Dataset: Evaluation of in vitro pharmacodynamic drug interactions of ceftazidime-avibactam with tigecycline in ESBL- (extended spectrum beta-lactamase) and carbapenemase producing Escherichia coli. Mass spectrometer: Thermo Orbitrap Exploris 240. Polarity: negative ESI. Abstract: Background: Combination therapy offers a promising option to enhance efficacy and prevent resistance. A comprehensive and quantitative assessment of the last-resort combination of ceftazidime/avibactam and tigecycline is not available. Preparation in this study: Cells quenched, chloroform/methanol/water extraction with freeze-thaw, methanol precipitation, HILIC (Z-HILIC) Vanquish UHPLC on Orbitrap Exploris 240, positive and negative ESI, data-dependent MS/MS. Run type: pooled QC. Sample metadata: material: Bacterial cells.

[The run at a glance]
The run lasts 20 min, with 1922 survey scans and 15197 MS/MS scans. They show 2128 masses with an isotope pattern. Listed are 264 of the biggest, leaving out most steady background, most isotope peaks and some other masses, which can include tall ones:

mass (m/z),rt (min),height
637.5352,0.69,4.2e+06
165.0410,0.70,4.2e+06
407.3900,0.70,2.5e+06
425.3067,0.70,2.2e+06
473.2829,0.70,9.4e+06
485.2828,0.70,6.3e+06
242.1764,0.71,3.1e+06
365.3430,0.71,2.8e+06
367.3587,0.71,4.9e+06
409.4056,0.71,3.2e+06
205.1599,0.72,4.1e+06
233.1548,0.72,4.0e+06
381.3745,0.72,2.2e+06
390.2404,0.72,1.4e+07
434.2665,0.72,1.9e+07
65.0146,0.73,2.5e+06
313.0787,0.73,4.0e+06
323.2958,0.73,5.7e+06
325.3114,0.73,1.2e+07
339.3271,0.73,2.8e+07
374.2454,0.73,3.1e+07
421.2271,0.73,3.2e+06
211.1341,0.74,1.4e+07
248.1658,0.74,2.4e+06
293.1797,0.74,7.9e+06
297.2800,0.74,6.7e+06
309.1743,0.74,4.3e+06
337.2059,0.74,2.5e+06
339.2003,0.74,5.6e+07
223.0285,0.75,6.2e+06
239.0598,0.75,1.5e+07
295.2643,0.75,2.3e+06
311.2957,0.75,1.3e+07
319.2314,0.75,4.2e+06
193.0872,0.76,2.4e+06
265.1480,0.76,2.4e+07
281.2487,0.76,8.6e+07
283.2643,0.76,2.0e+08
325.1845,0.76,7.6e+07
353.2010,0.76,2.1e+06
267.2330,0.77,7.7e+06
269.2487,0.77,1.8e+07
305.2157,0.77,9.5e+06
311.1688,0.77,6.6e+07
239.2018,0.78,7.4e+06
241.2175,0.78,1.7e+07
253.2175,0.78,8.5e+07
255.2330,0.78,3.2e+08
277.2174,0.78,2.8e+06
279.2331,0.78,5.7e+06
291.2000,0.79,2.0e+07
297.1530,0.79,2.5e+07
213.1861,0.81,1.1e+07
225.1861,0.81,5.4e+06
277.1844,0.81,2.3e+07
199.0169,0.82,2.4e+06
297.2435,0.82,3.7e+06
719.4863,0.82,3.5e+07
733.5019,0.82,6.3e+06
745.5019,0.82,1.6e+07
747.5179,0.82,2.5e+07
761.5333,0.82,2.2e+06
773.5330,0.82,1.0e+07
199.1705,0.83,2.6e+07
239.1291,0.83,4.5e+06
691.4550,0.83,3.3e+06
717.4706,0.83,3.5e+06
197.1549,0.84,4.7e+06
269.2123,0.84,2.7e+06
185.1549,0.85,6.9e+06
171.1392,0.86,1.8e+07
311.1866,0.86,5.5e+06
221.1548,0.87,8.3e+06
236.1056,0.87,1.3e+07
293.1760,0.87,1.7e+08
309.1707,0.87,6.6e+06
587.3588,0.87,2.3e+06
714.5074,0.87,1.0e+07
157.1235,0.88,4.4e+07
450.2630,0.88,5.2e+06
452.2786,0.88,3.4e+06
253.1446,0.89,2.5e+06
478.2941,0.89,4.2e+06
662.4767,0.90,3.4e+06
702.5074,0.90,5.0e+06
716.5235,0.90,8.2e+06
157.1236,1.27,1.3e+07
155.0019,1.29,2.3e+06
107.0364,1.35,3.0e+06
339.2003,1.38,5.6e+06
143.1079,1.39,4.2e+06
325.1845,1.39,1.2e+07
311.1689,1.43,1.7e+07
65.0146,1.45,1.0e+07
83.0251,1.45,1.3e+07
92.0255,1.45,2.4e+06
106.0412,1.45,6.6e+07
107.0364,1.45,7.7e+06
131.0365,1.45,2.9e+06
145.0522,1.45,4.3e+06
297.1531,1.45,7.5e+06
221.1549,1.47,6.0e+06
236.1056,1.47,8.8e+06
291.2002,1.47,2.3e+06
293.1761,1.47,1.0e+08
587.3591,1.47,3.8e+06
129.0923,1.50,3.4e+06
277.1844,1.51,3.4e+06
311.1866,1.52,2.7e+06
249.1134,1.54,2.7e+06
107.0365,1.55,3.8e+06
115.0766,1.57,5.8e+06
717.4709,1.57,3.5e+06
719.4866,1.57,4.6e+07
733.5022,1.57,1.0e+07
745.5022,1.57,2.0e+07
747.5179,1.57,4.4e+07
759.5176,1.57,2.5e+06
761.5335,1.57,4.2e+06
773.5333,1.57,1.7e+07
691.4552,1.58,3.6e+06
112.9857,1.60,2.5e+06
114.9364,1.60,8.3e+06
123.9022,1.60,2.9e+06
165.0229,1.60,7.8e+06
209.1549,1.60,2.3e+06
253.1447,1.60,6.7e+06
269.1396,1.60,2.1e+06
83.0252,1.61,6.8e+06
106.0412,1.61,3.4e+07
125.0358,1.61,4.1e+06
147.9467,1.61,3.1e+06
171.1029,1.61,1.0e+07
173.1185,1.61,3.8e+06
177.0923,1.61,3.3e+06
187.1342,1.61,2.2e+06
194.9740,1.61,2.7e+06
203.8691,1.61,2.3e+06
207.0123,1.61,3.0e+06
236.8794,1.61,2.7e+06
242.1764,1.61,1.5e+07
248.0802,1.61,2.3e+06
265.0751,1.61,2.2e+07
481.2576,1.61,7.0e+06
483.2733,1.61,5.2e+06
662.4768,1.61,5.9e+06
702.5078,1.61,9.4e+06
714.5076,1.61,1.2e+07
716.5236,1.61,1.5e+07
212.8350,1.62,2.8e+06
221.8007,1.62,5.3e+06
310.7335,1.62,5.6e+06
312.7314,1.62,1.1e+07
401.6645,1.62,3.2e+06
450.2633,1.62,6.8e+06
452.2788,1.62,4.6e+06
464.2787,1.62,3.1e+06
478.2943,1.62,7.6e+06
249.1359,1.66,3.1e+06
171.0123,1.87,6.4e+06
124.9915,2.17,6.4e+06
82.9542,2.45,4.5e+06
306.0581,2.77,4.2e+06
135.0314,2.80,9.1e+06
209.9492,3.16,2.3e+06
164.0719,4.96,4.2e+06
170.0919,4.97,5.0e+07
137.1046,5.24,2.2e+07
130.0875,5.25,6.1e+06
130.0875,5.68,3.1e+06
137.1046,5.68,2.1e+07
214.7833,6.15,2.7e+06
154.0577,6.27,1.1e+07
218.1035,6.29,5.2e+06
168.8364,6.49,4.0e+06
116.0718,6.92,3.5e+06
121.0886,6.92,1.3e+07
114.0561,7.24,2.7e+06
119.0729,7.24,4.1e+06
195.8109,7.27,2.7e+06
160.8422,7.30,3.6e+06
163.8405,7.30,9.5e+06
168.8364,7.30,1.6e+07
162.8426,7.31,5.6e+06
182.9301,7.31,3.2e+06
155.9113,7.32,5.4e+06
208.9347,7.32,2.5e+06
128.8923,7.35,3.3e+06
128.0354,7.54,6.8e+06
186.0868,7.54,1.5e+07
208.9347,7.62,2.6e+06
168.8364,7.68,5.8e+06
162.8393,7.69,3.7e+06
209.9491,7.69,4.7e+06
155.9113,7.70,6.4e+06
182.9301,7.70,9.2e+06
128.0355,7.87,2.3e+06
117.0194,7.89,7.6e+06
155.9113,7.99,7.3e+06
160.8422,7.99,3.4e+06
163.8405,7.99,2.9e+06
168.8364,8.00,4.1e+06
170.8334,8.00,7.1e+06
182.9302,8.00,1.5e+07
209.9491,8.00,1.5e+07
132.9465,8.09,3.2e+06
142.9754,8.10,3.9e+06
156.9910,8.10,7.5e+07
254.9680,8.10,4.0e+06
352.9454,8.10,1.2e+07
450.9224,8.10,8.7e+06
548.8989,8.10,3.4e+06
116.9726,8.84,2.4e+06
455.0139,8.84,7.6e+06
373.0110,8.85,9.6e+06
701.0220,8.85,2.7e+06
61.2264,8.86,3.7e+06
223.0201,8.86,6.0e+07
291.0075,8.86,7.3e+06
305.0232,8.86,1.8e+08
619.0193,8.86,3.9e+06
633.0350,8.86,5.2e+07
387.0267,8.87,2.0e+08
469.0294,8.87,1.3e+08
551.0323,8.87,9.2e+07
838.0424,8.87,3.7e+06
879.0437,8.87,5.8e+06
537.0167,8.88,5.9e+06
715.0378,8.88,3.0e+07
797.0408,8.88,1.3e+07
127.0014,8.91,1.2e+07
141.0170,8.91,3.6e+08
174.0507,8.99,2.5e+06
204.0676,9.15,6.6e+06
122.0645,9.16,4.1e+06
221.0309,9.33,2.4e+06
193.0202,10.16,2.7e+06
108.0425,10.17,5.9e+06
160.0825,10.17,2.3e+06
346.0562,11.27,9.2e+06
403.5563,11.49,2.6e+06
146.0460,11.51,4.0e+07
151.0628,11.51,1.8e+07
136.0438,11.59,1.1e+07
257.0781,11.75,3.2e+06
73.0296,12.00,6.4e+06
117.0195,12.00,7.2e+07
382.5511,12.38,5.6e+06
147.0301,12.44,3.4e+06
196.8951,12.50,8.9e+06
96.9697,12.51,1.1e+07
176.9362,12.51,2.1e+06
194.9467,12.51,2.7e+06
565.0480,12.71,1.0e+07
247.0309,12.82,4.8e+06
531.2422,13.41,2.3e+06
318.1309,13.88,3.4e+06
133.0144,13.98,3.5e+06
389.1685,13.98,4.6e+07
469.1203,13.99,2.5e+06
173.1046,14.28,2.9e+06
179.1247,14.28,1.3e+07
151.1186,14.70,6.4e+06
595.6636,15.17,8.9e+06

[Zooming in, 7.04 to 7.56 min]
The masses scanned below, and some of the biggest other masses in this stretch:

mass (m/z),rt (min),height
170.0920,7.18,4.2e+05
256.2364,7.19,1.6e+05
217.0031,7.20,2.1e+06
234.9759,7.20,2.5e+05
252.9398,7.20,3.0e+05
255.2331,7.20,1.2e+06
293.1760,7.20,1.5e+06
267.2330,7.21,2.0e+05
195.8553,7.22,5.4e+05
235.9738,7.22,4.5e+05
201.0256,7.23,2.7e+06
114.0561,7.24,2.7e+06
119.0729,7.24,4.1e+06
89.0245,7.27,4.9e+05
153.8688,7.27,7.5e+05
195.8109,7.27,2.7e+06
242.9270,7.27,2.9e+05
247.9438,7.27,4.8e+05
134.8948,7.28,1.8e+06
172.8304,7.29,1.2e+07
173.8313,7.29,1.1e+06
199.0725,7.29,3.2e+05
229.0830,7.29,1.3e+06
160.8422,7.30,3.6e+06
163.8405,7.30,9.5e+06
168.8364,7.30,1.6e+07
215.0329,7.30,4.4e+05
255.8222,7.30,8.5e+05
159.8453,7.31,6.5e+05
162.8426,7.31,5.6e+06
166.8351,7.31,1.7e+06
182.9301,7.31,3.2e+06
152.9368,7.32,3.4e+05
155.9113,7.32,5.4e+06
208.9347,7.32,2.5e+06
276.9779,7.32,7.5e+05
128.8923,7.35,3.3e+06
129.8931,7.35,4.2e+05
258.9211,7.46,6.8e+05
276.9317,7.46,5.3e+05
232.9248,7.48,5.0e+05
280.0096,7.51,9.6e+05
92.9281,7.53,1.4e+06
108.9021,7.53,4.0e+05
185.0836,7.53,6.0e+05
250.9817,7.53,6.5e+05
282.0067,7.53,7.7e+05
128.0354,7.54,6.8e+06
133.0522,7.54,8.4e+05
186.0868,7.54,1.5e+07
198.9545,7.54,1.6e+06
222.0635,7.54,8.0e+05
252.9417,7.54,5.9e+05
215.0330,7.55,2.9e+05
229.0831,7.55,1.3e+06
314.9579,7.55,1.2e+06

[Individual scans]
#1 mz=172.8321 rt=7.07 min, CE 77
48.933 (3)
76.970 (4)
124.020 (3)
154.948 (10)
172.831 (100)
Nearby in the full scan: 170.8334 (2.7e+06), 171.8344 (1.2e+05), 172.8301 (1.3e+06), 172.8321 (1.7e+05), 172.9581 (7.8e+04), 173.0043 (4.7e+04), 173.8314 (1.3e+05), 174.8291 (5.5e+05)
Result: Likely inorganic or metal-containing ion.

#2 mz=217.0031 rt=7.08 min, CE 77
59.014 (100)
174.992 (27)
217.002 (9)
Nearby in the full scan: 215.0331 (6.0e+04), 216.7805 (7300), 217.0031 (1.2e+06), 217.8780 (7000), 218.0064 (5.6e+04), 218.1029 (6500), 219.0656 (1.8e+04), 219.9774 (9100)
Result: Mass differences fit C2H2O to 174.992. Formula candidates: C4H11O6P2- 0.10.

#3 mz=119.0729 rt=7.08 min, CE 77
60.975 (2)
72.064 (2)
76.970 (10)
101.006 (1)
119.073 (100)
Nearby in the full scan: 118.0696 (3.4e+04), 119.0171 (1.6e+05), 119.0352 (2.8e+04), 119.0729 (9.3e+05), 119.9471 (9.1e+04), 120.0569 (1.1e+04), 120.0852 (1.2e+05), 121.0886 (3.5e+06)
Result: Likely inorganic or metal-containing ion.

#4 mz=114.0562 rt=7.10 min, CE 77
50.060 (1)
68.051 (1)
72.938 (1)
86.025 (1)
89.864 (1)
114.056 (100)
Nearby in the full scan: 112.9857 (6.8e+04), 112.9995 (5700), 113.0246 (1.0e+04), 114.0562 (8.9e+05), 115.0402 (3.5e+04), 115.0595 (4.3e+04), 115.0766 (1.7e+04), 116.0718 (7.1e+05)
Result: Ion formula C5H8NO2-; adduct and structure open.

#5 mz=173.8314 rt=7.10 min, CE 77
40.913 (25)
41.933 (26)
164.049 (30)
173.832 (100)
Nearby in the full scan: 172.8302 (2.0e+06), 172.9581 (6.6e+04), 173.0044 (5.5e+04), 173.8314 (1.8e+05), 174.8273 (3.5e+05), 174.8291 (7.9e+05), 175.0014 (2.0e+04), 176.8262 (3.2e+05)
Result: Likely inorganic or metal-containing ion. This scan alone may not settle the call.

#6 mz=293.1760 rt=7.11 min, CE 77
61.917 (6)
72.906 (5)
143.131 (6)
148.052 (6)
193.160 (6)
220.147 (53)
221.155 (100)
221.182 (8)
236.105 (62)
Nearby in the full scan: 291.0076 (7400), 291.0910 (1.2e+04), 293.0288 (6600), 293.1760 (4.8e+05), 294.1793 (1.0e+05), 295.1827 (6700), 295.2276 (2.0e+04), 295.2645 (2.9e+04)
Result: The ion is best explained as C17H25O4-.
Peaks: 193.160: C13H21O-; 220.147: C14H20O2-•; 221.155: C14H21O2-; 236.105: C13H16O4-•

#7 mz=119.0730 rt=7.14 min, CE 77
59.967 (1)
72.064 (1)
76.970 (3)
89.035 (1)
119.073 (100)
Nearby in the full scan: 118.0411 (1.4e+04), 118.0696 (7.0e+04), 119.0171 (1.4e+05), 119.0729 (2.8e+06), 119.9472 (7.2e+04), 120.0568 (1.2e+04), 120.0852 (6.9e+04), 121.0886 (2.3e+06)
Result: Likely inorganic or metal-containing ion. This scan alone may not settle the call.

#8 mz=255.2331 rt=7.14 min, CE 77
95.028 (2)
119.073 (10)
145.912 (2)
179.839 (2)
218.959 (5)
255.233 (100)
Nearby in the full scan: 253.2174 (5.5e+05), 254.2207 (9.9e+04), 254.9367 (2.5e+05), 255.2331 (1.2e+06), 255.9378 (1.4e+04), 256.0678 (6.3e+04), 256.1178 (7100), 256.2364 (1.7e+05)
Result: Ion formula C16H31O2-; adduct and structure open.

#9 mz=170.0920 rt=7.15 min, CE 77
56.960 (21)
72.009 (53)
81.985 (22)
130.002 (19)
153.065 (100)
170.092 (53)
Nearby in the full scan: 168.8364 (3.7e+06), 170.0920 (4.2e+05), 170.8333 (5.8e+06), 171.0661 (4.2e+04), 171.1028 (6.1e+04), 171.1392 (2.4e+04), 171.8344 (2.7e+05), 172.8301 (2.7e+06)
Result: Mass differences fit NH3 to 153.065.

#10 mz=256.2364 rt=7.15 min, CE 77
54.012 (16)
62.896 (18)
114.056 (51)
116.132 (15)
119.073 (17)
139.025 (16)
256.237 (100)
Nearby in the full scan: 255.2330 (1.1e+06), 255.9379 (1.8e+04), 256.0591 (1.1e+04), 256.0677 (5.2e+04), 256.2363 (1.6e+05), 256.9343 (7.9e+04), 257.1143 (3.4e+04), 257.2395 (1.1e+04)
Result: Ion formula C16H31O2-; adduct and structure open. What was isolated is the M+1 isotope of that ion.

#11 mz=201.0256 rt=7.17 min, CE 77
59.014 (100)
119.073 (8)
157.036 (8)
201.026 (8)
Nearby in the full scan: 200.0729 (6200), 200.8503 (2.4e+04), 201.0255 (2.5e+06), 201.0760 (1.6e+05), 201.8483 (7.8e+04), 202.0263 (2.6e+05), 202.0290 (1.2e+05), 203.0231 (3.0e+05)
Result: Formula candidates: C5H13O4S2- 0.09.

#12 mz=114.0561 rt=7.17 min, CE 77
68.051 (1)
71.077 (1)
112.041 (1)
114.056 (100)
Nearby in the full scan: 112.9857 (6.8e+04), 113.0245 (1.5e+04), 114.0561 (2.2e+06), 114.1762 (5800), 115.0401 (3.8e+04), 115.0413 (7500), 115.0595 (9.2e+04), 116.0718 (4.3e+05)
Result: Ion formula C5H8NO2-; adduct and structure open.
Peaks: 68.051: C4H6N-; 114.056: C5H8NO2- precursor

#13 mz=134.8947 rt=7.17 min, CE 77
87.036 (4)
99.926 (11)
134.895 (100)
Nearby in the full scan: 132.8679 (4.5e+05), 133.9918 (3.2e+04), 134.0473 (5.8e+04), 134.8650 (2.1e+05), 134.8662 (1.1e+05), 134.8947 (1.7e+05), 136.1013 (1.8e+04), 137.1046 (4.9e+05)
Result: Likely inorganic or metal-containing ion. This scan alone may not settle the call. The spectrum may be mixed.

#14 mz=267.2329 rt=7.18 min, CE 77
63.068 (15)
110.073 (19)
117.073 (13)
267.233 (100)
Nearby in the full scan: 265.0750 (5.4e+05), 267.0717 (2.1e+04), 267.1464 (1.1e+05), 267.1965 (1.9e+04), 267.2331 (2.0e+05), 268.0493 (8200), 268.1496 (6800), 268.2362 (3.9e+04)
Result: Ion formula probably C17H31O2-.

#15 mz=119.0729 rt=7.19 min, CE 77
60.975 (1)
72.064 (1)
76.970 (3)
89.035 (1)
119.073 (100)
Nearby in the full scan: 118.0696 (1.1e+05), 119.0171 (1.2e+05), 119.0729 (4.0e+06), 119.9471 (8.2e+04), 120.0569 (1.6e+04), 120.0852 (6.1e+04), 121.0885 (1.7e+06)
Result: Likely inorganic or metal-containing ion. This scan alone may not settle the call.

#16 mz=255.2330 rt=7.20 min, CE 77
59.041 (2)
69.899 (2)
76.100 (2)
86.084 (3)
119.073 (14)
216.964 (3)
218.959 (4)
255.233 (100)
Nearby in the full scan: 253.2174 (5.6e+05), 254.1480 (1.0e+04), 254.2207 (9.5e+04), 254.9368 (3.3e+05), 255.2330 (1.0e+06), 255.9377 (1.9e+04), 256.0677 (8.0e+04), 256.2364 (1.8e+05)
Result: Ion formula probably C16H31O2-.

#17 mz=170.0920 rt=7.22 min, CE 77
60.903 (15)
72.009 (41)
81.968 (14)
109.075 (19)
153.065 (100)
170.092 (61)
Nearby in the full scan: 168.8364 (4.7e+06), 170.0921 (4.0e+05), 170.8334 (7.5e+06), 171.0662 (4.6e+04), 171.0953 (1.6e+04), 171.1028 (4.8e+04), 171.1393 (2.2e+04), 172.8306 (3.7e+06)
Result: Mass differences fit NH3 to 153.065.

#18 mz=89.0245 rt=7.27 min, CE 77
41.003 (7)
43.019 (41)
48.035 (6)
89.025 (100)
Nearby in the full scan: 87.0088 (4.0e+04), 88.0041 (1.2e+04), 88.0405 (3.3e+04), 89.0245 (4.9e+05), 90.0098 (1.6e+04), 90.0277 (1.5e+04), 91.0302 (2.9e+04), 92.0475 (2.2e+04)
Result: Ion formula C3H5O3-; adduct and structure open.
Peaks: 41.003: C2HO-; 43.019: C2H3O-; 89.025: C3H5O3- precursor

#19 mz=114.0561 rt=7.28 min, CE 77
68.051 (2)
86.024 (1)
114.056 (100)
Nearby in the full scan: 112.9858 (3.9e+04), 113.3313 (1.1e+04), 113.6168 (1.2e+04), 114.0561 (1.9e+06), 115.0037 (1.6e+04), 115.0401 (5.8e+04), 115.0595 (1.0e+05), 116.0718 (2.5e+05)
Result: Ion formula C5H8NO2-; adduct and structure open. Class: Carboxylic acids and derivatives.
Peaks: 68.051: C4H6N-; 86.024: C3H4NO2-; 114.056: C5H8NO2- precursor

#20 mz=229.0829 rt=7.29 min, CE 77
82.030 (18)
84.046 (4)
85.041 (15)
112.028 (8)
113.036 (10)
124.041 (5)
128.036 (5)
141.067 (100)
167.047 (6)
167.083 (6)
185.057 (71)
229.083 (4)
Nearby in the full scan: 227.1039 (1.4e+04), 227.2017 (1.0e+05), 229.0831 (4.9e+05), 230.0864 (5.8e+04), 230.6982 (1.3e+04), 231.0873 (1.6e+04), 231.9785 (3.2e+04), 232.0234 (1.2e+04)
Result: Likely CC(O)C(NC(=O)C1CCC(=O)N1)C(=O)O or a close isomer (C9H14N2O5, [M-H]-). Class: Carboxylic acids and derivatives.
Peaks: 82.030: C4H4NO-; 84.046: C4H6NO-; 85.041: C3H5N2O-; 113.036: C4H5N2O2-; 124.041: C6H6NO2-; 128.036: C5H6NO3-; 141.067: C6H9N2O2-; 167.047: C7H7N2O3-; 167.083: C8H11N2O2-; 185.057: C7H9N2O4-; 229.083: C9H13N2O5- precursor

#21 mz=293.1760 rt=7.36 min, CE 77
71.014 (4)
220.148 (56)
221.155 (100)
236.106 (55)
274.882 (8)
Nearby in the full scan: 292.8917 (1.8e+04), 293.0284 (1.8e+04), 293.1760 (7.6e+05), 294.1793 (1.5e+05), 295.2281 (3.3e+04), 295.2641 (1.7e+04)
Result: Precursor ion composition C17H25O4-; no structure assigned.
Peaks: 71.014: C3H3O2-; 220.148: C14H20O2-•; 221.155: C14H21O2-; 236.106: C13H16O4-•

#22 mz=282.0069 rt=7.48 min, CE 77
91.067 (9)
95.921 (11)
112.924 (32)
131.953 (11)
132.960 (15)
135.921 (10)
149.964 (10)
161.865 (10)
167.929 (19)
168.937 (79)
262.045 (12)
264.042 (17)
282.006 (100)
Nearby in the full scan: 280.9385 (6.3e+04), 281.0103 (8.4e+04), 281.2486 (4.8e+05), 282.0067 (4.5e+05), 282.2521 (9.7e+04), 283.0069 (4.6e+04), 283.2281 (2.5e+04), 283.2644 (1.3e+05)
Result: Likely inorganic or metal-containing ion.

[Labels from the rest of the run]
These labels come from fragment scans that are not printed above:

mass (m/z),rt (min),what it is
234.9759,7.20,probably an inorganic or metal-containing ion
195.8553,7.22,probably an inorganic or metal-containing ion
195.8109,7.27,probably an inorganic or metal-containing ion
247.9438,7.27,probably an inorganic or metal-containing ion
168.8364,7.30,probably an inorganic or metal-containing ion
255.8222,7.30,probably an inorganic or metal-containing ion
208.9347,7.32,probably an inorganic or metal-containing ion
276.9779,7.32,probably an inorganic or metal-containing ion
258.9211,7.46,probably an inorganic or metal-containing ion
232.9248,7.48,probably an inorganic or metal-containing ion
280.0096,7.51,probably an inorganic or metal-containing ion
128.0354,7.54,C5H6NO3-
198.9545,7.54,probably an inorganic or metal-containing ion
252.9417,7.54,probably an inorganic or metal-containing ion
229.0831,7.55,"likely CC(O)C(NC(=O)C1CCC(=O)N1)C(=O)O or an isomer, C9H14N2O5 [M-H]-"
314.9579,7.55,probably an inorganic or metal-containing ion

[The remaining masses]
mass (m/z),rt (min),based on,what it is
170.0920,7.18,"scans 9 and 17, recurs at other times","not assigned (perhaps background, or a peak's tail)"
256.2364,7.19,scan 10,perhaps an isotope peak of C16H31O2-
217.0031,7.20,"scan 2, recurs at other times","not assigned (perhaps background, or a peak's tail)"
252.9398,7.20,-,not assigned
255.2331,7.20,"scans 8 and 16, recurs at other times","probably C16H31O2- (perhaps background, or a peak's tail)"
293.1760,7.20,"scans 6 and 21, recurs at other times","C17H25O4- (perhaps background, or a peak's tail)"
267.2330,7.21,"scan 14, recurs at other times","tentatively C17H31O2- (perhaps background, or a peak's tail)"
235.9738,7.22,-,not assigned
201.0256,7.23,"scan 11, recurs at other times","not assigned (perhaps background, or a peak's tail)"
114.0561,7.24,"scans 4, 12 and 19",probably C5H8NO2-
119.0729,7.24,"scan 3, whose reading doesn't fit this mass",not assigned
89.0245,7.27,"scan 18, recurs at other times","C3H5O3- (perhaps background, or a peak's tail)"
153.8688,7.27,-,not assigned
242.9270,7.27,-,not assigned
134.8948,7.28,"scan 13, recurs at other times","probably an inorganic or metal-containing ion (perhaps background, or a peak's tail)"
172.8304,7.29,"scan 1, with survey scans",probably an isotope peak of 170.8333
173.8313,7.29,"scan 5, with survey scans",probably an isotope peak of 170.8333
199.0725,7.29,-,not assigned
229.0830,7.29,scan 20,"likely CC(O)C(NC(=O)C1CCC(=O)N1)C(=O)O or an isomer, C9H14N2O5 [M-H]-"
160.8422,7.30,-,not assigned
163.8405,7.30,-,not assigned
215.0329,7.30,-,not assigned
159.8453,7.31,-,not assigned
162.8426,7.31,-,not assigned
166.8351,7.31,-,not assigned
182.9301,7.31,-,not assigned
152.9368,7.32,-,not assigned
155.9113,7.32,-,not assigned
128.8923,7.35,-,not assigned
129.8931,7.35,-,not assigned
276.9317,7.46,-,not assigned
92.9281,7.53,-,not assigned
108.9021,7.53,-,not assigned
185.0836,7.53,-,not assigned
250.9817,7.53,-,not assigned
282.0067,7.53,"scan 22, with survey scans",probably an isotope peak of 280.0096
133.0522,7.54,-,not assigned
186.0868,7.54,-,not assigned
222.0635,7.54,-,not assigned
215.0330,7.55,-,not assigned